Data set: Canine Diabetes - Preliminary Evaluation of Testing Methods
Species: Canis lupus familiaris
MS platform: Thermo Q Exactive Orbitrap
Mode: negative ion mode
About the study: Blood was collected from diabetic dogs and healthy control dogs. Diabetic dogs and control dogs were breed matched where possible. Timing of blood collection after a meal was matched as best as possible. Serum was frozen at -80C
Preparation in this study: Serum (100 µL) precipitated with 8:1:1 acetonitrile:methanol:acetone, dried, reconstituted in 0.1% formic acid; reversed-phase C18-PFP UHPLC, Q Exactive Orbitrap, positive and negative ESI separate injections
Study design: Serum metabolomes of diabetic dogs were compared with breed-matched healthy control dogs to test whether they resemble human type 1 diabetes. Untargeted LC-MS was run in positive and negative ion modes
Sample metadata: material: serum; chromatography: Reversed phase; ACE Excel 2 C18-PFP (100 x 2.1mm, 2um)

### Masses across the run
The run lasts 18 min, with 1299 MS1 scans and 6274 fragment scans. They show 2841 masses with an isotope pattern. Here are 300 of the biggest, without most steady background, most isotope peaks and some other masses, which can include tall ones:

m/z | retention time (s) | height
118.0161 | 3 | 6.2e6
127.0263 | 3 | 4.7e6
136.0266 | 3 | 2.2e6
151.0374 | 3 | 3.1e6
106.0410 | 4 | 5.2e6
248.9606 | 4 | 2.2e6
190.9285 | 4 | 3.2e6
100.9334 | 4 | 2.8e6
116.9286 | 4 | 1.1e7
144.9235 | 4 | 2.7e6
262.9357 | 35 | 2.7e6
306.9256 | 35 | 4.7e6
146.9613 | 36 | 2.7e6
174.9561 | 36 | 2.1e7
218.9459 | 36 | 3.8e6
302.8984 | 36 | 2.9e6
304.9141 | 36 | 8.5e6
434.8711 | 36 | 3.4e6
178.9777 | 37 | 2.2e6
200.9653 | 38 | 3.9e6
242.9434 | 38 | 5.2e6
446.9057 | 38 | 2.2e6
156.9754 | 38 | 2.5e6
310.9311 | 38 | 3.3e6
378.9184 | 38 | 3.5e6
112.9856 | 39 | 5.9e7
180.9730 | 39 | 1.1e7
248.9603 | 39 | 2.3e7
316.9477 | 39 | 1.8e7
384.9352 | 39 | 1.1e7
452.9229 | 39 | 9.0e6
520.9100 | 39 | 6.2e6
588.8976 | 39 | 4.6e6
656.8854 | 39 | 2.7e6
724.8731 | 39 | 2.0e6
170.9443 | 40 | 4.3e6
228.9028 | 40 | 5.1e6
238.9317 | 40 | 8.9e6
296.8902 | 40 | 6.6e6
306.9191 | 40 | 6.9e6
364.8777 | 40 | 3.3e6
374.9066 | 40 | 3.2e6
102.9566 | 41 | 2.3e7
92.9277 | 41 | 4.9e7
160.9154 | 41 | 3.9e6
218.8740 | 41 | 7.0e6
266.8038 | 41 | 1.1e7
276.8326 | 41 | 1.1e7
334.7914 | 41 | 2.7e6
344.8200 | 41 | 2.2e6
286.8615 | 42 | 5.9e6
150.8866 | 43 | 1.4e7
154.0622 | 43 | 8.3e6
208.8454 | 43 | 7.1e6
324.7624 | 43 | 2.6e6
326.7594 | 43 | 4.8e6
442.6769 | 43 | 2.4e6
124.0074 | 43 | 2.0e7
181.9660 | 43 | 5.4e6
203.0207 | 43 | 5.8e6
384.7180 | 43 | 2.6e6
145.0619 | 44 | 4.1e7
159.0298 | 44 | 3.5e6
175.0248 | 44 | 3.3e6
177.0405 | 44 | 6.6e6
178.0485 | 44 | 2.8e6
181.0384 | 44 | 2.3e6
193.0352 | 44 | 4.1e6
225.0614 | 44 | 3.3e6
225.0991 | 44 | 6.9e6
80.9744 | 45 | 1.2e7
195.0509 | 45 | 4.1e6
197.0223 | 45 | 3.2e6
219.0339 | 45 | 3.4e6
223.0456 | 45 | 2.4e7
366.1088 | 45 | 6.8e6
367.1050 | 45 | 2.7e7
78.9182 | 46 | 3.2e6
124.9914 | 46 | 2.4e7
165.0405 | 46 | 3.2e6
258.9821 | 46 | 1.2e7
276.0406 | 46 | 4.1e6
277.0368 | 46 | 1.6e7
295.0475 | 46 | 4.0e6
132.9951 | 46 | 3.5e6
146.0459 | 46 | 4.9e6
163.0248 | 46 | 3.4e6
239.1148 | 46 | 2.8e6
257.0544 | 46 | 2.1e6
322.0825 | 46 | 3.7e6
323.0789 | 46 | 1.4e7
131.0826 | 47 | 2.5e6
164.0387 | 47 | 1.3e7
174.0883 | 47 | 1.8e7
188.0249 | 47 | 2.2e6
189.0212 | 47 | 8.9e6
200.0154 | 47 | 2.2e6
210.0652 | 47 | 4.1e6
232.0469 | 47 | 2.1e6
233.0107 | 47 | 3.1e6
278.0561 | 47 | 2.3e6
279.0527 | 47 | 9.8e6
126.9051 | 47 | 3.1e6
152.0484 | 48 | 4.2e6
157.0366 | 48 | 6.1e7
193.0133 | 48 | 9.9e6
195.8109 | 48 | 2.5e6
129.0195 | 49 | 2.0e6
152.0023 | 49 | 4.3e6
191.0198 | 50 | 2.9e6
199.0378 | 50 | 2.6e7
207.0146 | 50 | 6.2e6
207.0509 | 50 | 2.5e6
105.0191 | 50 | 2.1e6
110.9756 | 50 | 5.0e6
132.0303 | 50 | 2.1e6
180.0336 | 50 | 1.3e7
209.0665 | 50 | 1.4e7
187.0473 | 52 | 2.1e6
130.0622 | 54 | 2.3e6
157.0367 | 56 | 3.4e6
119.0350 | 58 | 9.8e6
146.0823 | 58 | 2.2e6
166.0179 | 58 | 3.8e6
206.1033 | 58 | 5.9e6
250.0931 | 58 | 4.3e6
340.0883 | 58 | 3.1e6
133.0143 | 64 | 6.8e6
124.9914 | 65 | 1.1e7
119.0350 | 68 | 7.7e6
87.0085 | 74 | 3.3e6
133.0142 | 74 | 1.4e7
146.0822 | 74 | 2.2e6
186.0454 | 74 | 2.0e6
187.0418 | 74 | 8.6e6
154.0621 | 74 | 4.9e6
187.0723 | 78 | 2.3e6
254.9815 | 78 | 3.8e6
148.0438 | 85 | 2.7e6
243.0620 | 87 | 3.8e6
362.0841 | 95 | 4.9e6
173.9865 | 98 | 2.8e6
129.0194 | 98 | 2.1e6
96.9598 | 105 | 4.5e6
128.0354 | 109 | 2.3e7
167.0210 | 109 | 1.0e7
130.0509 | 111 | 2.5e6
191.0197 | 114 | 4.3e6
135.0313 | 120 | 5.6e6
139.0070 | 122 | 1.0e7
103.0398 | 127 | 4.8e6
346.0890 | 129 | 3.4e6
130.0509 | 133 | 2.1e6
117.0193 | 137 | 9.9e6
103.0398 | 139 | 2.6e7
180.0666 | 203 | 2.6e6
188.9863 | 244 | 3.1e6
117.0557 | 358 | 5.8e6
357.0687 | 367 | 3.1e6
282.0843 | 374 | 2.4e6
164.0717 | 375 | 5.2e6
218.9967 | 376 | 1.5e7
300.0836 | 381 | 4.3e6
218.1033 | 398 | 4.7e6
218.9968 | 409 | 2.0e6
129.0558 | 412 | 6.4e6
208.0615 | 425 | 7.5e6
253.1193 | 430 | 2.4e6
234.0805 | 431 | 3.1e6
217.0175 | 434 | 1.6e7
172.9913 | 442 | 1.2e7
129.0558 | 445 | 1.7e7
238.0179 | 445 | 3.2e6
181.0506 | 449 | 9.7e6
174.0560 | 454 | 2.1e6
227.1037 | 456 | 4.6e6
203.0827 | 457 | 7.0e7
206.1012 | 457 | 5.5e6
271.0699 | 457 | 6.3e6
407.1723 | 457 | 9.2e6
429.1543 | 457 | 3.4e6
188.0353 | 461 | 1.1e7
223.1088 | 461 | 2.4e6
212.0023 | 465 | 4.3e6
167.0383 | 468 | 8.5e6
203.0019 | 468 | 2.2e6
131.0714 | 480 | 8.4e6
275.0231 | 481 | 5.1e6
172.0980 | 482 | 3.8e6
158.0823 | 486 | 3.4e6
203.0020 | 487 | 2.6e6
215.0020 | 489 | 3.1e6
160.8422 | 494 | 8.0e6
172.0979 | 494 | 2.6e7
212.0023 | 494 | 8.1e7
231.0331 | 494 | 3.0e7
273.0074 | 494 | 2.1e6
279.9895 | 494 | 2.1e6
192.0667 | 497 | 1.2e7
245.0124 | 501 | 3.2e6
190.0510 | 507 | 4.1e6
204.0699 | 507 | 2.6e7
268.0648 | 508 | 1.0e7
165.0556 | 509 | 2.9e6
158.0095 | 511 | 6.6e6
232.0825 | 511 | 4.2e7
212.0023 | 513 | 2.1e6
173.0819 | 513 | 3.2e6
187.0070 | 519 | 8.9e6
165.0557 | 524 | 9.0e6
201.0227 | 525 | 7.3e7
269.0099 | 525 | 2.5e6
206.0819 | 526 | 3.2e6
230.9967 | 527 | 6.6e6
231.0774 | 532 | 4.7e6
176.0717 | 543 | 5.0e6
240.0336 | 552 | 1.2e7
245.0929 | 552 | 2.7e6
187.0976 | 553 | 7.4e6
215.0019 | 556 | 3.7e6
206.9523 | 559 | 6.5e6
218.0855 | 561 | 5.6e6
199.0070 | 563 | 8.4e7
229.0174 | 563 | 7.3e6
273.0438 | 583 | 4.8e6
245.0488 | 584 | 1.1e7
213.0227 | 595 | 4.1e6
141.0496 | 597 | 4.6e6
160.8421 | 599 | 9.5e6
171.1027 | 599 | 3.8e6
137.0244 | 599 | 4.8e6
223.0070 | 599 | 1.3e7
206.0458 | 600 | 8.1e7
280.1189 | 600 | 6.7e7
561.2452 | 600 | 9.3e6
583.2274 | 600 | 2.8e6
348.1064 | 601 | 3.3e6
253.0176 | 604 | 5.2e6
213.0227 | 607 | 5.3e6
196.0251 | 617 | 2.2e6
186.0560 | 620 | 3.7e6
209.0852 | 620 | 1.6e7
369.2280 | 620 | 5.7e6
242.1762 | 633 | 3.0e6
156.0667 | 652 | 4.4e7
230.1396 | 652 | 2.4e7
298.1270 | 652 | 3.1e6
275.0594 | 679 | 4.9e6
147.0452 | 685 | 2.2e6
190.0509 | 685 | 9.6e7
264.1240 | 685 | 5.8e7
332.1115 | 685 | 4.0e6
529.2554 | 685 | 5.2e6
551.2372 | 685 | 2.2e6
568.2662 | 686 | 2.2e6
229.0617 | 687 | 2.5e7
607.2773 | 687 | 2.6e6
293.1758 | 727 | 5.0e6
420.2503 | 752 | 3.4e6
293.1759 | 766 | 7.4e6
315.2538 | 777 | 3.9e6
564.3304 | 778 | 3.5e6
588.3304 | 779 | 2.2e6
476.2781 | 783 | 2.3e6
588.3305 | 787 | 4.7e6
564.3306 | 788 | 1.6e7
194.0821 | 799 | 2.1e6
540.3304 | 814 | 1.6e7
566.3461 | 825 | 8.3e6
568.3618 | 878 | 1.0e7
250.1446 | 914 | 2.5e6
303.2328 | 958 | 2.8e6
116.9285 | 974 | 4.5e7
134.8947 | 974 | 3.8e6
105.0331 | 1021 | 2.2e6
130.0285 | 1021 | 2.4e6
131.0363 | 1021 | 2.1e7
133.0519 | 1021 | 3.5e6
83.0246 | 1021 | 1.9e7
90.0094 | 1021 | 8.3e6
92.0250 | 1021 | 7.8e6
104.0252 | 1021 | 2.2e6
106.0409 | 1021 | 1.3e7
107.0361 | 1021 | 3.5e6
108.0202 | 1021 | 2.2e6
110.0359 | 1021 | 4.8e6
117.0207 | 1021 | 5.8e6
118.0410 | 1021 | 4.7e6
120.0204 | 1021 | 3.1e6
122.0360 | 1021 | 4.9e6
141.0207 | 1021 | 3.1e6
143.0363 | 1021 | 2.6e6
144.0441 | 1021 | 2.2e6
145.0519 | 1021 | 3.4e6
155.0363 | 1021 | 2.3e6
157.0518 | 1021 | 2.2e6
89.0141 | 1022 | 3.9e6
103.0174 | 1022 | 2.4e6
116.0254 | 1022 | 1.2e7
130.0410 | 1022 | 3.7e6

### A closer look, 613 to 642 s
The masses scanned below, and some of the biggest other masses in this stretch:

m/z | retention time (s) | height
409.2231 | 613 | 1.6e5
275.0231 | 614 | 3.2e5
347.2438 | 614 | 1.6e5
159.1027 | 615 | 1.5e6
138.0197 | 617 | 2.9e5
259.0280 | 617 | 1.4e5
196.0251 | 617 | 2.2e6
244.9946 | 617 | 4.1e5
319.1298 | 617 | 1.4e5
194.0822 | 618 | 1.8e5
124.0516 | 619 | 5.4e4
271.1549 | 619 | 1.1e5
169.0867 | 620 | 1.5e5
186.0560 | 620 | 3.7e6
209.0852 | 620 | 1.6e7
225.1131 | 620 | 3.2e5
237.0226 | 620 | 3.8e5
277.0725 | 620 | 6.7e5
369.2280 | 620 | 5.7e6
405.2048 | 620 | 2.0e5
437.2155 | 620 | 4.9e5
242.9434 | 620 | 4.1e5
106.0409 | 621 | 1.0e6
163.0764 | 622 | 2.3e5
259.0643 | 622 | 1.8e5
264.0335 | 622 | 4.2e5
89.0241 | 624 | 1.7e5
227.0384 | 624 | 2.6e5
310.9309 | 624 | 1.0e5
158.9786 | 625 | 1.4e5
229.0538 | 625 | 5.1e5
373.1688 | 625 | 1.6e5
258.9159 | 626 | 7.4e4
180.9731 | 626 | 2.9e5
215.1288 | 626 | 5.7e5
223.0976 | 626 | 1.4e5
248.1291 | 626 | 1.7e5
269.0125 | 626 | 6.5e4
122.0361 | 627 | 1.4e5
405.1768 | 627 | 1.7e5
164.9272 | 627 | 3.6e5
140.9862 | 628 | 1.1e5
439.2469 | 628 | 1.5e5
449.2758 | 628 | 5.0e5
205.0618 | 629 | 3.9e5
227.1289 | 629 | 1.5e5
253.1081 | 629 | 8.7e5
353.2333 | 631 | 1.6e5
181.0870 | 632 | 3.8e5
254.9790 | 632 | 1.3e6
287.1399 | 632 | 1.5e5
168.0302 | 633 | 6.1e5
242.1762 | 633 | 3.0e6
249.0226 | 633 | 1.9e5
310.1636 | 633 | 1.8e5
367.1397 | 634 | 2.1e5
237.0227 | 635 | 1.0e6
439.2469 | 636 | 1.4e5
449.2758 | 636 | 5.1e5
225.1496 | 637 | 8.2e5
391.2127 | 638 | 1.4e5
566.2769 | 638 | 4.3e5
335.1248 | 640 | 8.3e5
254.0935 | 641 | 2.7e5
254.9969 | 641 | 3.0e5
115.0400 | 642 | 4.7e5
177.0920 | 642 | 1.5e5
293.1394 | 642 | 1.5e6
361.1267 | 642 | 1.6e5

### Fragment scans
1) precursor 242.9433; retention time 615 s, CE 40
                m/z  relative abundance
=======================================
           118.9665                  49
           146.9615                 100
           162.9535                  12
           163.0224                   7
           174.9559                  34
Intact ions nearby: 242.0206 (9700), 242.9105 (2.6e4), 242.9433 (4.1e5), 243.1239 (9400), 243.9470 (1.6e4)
Likely inorganic or metal-containing ion. This scan alone may not settle the call.

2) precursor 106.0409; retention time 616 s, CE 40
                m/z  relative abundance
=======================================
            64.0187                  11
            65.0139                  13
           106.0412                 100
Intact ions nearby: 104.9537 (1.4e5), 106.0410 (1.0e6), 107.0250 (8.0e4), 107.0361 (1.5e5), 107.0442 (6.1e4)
Likely formula C5H5N3 ([M-H]-, ion C5H4N3-).
Peak assignments: 64.0187: C4H2N- | 65.0139: C3HN2- | 106.0412: C5H4N3- precursor
Chance of each structure for C5H5N3 [M-H]-: 2-(1-aminoethylidene)propanedinitrile, CC(N)=C(C#N)C#N 0.06 | CC(CC#N)=NC#N (in silico) 0.05 | not listed 0.89

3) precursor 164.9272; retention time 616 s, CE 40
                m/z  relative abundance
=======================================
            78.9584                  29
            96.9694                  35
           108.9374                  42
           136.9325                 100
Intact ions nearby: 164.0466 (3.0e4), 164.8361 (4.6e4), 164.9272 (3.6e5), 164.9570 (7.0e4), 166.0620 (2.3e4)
Likely inorganic or metal-containing ion.

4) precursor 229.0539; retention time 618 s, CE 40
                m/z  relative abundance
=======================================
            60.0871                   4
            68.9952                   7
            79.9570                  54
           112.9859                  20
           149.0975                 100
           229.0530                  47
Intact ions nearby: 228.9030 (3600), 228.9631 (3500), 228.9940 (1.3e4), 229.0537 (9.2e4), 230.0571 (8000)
Likely formula C10H14O4S ([M-H]-, ion C10H13O4S-). Likely class: Organic sulfuric acids and derivatives.
Peak assignments: 149.0975: C10H13O- | 229.0530: C10H13O4S- precursor
Chance of each structure for C10H14O4S [M-H]-: thymol sulfate, Cc1ccc(C(C)C)c(OS(=O)(=O)O)c1 0.08 | (2-methyl-5-propan-2-ylphenyl) hydrogen sulfate, Cc1ccc(C(C)C)cc1OS(=O)(=O)O 0.04 | not listed 0.88

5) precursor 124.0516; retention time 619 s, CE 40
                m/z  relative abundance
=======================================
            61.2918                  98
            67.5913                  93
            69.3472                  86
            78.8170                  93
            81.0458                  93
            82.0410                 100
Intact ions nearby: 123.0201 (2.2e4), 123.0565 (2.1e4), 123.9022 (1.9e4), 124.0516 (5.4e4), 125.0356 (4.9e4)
Ion formula C5H6N3O-; adduct and structure open. This scan alone may not settle the call.

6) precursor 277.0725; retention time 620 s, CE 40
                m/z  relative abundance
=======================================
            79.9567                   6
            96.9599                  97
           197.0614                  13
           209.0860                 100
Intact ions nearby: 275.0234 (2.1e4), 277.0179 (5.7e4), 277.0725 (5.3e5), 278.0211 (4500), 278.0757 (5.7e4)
Likely formula C8H18O4S ([M-H+HCOONa]-, ion C9H18NaO6S-). Likely class: Organic sulfuric acids and derivatives. Another ion of the same compound would help confirm this.
Peak assignments: 96.9599: HO4S- | 197.0614: C8H14NaO2S- | 209.0860: C8H17O4S-

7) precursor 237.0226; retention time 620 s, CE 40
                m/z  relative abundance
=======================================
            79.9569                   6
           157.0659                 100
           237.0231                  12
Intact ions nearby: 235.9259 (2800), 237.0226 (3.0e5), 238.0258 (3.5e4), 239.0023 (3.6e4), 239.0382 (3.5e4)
Likely formula C11H10O4S ([M-H]-, ion C11H9O4S-). Likely class: Naphthalenes.
Peak assignments: 157.0659: C11H9O- | 237.0231: C11H9O4S- precursor
Chance of each structure for C11H10O4S [M-H]-: 4-hydroxy-3-methylnaphthalene-1-sulfonic acid, Cc1cc(S(=O)(=O)O)c2ccccc2c1O 0.08 | 4-hydroxy-5-methylnaphthalene-1-sulfonic acid, Cc1cccc2c(S(=O)(=O)O)ccc(O)c12 0.06 | 5-hydroxy-6-methylnaphthalene-1-sulfonic acid, Cc1ccc2c(S(=O)(=O)O)cccc2c1O 0.06 | not listed 0.80

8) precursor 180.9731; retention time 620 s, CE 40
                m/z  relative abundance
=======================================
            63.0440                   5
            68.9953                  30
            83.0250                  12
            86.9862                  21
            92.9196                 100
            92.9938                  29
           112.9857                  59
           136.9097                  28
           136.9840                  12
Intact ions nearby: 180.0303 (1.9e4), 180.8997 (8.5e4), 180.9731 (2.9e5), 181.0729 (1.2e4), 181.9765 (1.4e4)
Tentative composition C3HF3NaO4-. Another ion of the same compound would help confirm this.
Peak assignments: 68.9953: CF3- | 86.9862: CHFNaO2- | 112.9857: C2F3O2- | 136.9840: C2HF3NaO2-

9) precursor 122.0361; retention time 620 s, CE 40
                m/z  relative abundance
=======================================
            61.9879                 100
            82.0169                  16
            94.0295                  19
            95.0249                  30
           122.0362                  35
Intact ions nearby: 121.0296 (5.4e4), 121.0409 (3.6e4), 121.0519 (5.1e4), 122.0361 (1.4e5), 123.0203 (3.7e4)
Tentative composition C5H4N3O-. Possibly formed in the source.

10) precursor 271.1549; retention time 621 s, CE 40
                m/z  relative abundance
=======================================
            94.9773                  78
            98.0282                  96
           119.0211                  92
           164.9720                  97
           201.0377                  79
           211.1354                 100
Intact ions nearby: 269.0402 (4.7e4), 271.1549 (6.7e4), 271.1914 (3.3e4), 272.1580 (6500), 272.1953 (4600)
Tentative composition C14H23O5-. This scan alone may not settle the call. Some main peaks are unassigned, so the spectrum may be mixed.

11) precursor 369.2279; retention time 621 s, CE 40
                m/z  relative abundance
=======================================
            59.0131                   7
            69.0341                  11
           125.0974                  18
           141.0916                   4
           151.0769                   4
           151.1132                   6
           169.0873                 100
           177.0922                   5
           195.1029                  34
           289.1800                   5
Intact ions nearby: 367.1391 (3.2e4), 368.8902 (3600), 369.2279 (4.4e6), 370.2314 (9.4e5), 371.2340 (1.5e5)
Neutral formula C20H34O6 ([M-H]-); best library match TXB2, SMILES CCCCCC(O)C=CC1OC(O)CC(O)C1CC=CCCCC(=O)O. No standard was run, so an isomer is possible. Compound class: Lipids and lipid-like molecules / Fatty Acyls.
Peak assignments: 59.0131: C2H3O2- acetate or sugar cross-ring ion | 69.0341: C4H5O- | 125.0974: C8H13O- | 141.0916: C8H13O2- | 151.0769: C9H11O2- | 151.1132: C10H15O- | 169.0873: C9H13O3- | 177.0922: C11H13O2- | 195.1029: C11H15O3-

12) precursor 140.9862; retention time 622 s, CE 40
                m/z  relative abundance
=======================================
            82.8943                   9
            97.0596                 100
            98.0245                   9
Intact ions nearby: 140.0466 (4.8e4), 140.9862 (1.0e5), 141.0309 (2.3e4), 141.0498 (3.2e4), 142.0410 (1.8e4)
Tentative composition C2H5O5S-. Some main peaks are unassigned, so the spectrum may be mixed.

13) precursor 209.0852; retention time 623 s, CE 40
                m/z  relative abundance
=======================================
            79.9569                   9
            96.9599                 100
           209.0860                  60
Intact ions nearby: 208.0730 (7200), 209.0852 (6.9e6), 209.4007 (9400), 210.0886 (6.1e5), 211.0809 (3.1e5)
Appears at about the same time as scan 6, and the two masses fit one molecule, C8H18O4S, as [M-H+HCOONa]- there and [M-H]- here. From this scan alone: Likely inorganic or metal-containing ion.

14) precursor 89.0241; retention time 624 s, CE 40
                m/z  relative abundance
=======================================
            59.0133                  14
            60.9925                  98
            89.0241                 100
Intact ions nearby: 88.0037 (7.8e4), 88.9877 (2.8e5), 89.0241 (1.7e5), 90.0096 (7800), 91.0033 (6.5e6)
[M-H]- of C3H6O3; probably Dihydroxyacetone, O=C(CO)CO or a near isomer. The spectrum may be mixed.
Peak assignments: 59.0133: C2H3O2- | 60.9925: CHO3- | 89.0241: C3H5O3- precursor
Chance of each structure for C3H6O3 [M-H]-: Dihydroxyacetone, O=C(CO)CO 0.13 | Lactic acid, CC(O)C(=O)O 0.13 | 3-hydroxypropionic acid, O=C(O)CCO 0.07 | not listed 0.67

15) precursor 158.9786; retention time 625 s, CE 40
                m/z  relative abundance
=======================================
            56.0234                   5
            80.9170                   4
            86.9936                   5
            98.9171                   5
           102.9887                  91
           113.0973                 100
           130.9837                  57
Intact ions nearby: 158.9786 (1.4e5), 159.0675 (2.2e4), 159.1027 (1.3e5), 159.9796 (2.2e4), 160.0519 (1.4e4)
Likely magnesium adduct ion: MgC3H3O6-. The spectrum may be mixed.

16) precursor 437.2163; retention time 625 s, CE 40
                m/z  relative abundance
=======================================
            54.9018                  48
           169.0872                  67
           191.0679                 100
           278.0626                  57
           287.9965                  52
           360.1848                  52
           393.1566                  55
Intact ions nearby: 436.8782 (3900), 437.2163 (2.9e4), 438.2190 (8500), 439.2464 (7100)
Comes out with scan 11, and together they fit one molecule, C20H34O6, as [M-H]- there and [M-H+HCOONa]- here. The ion is then C21H34NaO8-.

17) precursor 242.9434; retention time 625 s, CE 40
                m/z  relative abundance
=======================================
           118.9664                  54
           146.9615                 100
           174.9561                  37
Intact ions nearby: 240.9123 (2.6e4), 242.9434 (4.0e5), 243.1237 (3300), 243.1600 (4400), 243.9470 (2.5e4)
Likely inorganic or metal-containing ion.

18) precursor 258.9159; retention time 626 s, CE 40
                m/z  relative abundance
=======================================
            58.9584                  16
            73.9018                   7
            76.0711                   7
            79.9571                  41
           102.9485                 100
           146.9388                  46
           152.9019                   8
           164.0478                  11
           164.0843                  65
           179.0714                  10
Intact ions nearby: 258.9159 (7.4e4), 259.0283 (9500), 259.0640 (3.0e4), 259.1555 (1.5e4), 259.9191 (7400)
Likely inorganic or metal-containing ion.

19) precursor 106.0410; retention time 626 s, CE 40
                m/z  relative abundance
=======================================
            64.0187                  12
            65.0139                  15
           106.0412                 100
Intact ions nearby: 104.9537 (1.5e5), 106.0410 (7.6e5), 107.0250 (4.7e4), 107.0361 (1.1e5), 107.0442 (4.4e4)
Likely formula C5H5N3 ([M-H]-, ion C5H4N3-).
Peak assignments: 64.0187: C4H2N- | 65.0139: C3HN2- | 106.0412: C5H4N3- precursor
Chance of each structure for C5H5N3 [M-H]-: 5H-imidazo[1,2-b]pyrazole, c1cn2[nH]ccc2n1 0.14 | not listed 0.86

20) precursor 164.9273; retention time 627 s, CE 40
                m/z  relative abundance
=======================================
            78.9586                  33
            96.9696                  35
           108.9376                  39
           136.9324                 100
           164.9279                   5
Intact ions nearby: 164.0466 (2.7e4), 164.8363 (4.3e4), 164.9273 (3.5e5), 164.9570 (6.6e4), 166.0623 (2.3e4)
Likely inorganic or metal-containing ion.

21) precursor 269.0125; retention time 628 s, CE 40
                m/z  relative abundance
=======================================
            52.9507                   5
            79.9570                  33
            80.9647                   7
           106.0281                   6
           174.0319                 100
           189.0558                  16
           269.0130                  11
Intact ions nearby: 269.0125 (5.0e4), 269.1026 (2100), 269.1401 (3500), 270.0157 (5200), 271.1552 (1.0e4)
Tentative composition C11H9O6S-.
Peak assignments: 80.9647: HO3S- | 174.0319: C10H6O3-• | 189.0558: C11H9O3- | 269.0130: C11H9O6S- precursor

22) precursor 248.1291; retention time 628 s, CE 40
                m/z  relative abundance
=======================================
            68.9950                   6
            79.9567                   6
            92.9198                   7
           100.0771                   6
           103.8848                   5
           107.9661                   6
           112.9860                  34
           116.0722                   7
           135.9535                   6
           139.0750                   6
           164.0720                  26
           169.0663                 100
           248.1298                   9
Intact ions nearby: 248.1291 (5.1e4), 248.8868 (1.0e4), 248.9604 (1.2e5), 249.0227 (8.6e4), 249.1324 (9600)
Tentative composition C14H18NO3-.
Peak assignments: 100.0771: C5H10NO- | 116.0722: C5H10NO2- | 164.0720: C9H10NO2- | 169.0663: C12H9O- | 248.1298: C14H18NO3- precursor
Chance of each structure for C14H19NO3 [M-H]-: 2-pentanamido-3-phenylpropanoic acid, CCCCC(=O)NC(Cc1ccccc1)C(=O)O 0.11 | 2-methylbutyrylphenylalanine, CCC(C)C(=O)NC(Cc1ccccc1)C(=O)O 0.06 | isovalerylphenylalanine*, CC(C)CC(=O)NC(Cc1ccccc1)C(=O)O 0.06 | ethyl 4-(pentanoylamino)benzoate, CCCCC(=O)Nc1ccc(C(=O)OCC)cc1 0.03 | not listed 0.74

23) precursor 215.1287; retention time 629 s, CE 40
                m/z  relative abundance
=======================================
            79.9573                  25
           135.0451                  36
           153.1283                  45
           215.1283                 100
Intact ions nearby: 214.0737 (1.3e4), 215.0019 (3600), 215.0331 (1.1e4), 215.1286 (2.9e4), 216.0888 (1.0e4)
Likely formula C11H20O4 ([M-H]-, ion C11H19O4-). Likely class: Fatty Acyls.
Peak assignments: 135.0451: C8H7O2- | 153.1283: C10H17O- | 215.1283: C11H19O4- precursor
Chance of each structure for C11H20O4 [M-H]-: Undecanedioic acid, O=C(O)CCCCCCCCCC(=O)O 0.36 | not listed 0.64

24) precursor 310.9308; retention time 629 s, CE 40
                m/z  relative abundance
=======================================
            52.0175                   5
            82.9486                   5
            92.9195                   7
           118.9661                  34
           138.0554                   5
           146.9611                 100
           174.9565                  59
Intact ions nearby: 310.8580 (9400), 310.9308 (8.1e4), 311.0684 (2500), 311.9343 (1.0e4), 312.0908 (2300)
Likely inorganic or metal-containing ion. This scan alone may not settle the call.

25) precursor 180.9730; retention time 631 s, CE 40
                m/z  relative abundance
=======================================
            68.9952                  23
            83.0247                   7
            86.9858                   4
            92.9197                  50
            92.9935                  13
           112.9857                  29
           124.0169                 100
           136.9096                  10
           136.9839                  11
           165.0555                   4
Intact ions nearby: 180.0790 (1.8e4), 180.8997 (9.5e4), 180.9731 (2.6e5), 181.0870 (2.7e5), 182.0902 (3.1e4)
Ion formula C3HF3NaO4-; adduct and structure open. Another ion of the same compound would help confirm this. The spectrum may be mixed.

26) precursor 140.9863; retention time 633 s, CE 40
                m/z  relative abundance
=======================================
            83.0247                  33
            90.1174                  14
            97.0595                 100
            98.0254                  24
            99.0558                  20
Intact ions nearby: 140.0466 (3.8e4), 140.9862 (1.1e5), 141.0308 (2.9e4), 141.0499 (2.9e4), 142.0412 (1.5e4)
Tentative composition C2H5O5S-. Some main peaks are unassigned, so the spectrum may be mixed.

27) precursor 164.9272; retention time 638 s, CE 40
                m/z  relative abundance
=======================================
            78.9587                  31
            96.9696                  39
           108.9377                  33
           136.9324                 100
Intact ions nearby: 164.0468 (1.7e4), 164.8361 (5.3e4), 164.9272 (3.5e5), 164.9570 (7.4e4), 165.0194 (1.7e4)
Likely inorganic or metal-containing ion.

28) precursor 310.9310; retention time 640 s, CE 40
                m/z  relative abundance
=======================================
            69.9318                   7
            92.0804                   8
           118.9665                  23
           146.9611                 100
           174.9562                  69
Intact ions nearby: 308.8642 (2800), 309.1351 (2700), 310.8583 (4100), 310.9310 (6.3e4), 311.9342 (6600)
Likely inorganic or metal-containing ion. This scan alone may not settle the call.

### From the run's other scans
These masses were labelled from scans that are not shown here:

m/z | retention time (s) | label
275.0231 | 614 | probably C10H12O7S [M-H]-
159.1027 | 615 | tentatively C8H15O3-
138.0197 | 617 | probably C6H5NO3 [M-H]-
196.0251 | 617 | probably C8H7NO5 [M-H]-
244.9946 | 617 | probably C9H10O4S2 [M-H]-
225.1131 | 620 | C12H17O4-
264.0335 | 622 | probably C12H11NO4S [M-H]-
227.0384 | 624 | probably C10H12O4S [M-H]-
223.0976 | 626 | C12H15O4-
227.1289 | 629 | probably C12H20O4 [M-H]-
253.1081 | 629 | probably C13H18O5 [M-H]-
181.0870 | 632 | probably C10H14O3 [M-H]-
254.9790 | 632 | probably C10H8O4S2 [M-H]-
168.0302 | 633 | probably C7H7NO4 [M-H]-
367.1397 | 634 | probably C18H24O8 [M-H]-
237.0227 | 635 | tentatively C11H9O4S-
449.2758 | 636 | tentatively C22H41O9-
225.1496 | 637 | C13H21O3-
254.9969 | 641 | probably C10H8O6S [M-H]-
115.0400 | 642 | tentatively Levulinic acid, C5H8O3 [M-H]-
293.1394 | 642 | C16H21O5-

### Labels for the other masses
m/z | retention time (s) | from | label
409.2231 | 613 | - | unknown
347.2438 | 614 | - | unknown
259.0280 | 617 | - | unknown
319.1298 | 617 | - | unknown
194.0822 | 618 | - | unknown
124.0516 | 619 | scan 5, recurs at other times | probably C5H6N3O- (perhaps background, or a peak's tail)
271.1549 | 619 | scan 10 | tentatively C14H23O5- (the spectrum may be mixed)
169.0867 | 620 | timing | probably an in-source fragment of the molecule that gives 369.2280 (putatively TXB2)
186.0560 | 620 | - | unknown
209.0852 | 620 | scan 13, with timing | probably [M-H]- of the molecule that gives 277.0725 (C8H18O4S)
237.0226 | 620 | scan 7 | probably C11H10O4S [M-H]-
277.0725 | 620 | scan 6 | probably C8H18O4S [M-H+HCOONa]-
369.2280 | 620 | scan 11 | putatively TXB2, C20H34O6 [M-H]-
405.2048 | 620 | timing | probably [M+Cl]- of the molecule that gives 369.2280 (putatively TXB2)
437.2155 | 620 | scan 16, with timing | probably [M-H+HCOONa]- of the molecule that gives 369.2280 (putatively TXB2)
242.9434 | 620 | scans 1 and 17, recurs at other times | probably an inorganic or metal-containing ion (perhaps background, or a peak's tail)
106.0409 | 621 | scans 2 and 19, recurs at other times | probably C5H5N3 [M-H]- (perhaps background, or a peak's tail)
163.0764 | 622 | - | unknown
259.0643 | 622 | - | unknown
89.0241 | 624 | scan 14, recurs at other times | likely Dihydroxyacetone or an isomer, C3H6O3 [M-H]- (the spectrum may be mixed) (perhaps background, or a peak's tail)
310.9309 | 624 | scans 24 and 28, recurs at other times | probably an inorganic or metal-containing ion (perhaps background, or a peak's tail)
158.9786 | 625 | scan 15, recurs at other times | probably a magnesium adduct ion (perhaps background, or a peak's tail)
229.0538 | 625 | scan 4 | probably C10H14O4S [M-H]-
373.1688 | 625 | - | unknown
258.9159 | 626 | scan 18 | probably an inorganic or metal-containing ion
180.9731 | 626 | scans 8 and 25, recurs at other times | tentatively C3HF3NaO4- (perhaps background, or a peak's tail)
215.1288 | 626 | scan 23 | probably C11H20O4 [M-H]-
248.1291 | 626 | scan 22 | tentatively C14H18NO3-
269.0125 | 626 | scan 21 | tentatively C11H9O6S-
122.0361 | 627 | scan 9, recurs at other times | tentatively C5H4N3O- (perhaps background, or a peak's tail)
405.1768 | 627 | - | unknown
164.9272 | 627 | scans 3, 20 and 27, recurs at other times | probably an inorganic or metal-containing ion (perhaps background, or a peak's tail)
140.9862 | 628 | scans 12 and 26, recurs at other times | tentatively C2H5O5S- (the spectrum may be mixed) (perhaps background, or a peak's tail)
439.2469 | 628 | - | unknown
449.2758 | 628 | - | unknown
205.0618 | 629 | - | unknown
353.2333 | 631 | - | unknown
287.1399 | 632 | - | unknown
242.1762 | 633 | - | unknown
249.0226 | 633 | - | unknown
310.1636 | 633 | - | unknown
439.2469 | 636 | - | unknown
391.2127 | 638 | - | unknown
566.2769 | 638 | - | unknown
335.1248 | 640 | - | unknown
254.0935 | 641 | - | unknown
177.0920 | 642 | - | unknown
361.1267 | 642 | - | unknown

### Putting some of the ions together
- At 620 s, 4 masses probably come from one molecule, putatively TXB2 (C20H34O6): 369.2280 [M-H]-, 405.2048 [M+Cl]-, 437.2155 [M-H+HCOONa]- and 169.0867 fragment.
- At 620 s, 2 masses probably come from one molecule, C8H18O4S: 277.0725 [M-H+HCOONa]- and 209.0852 [M-H]-.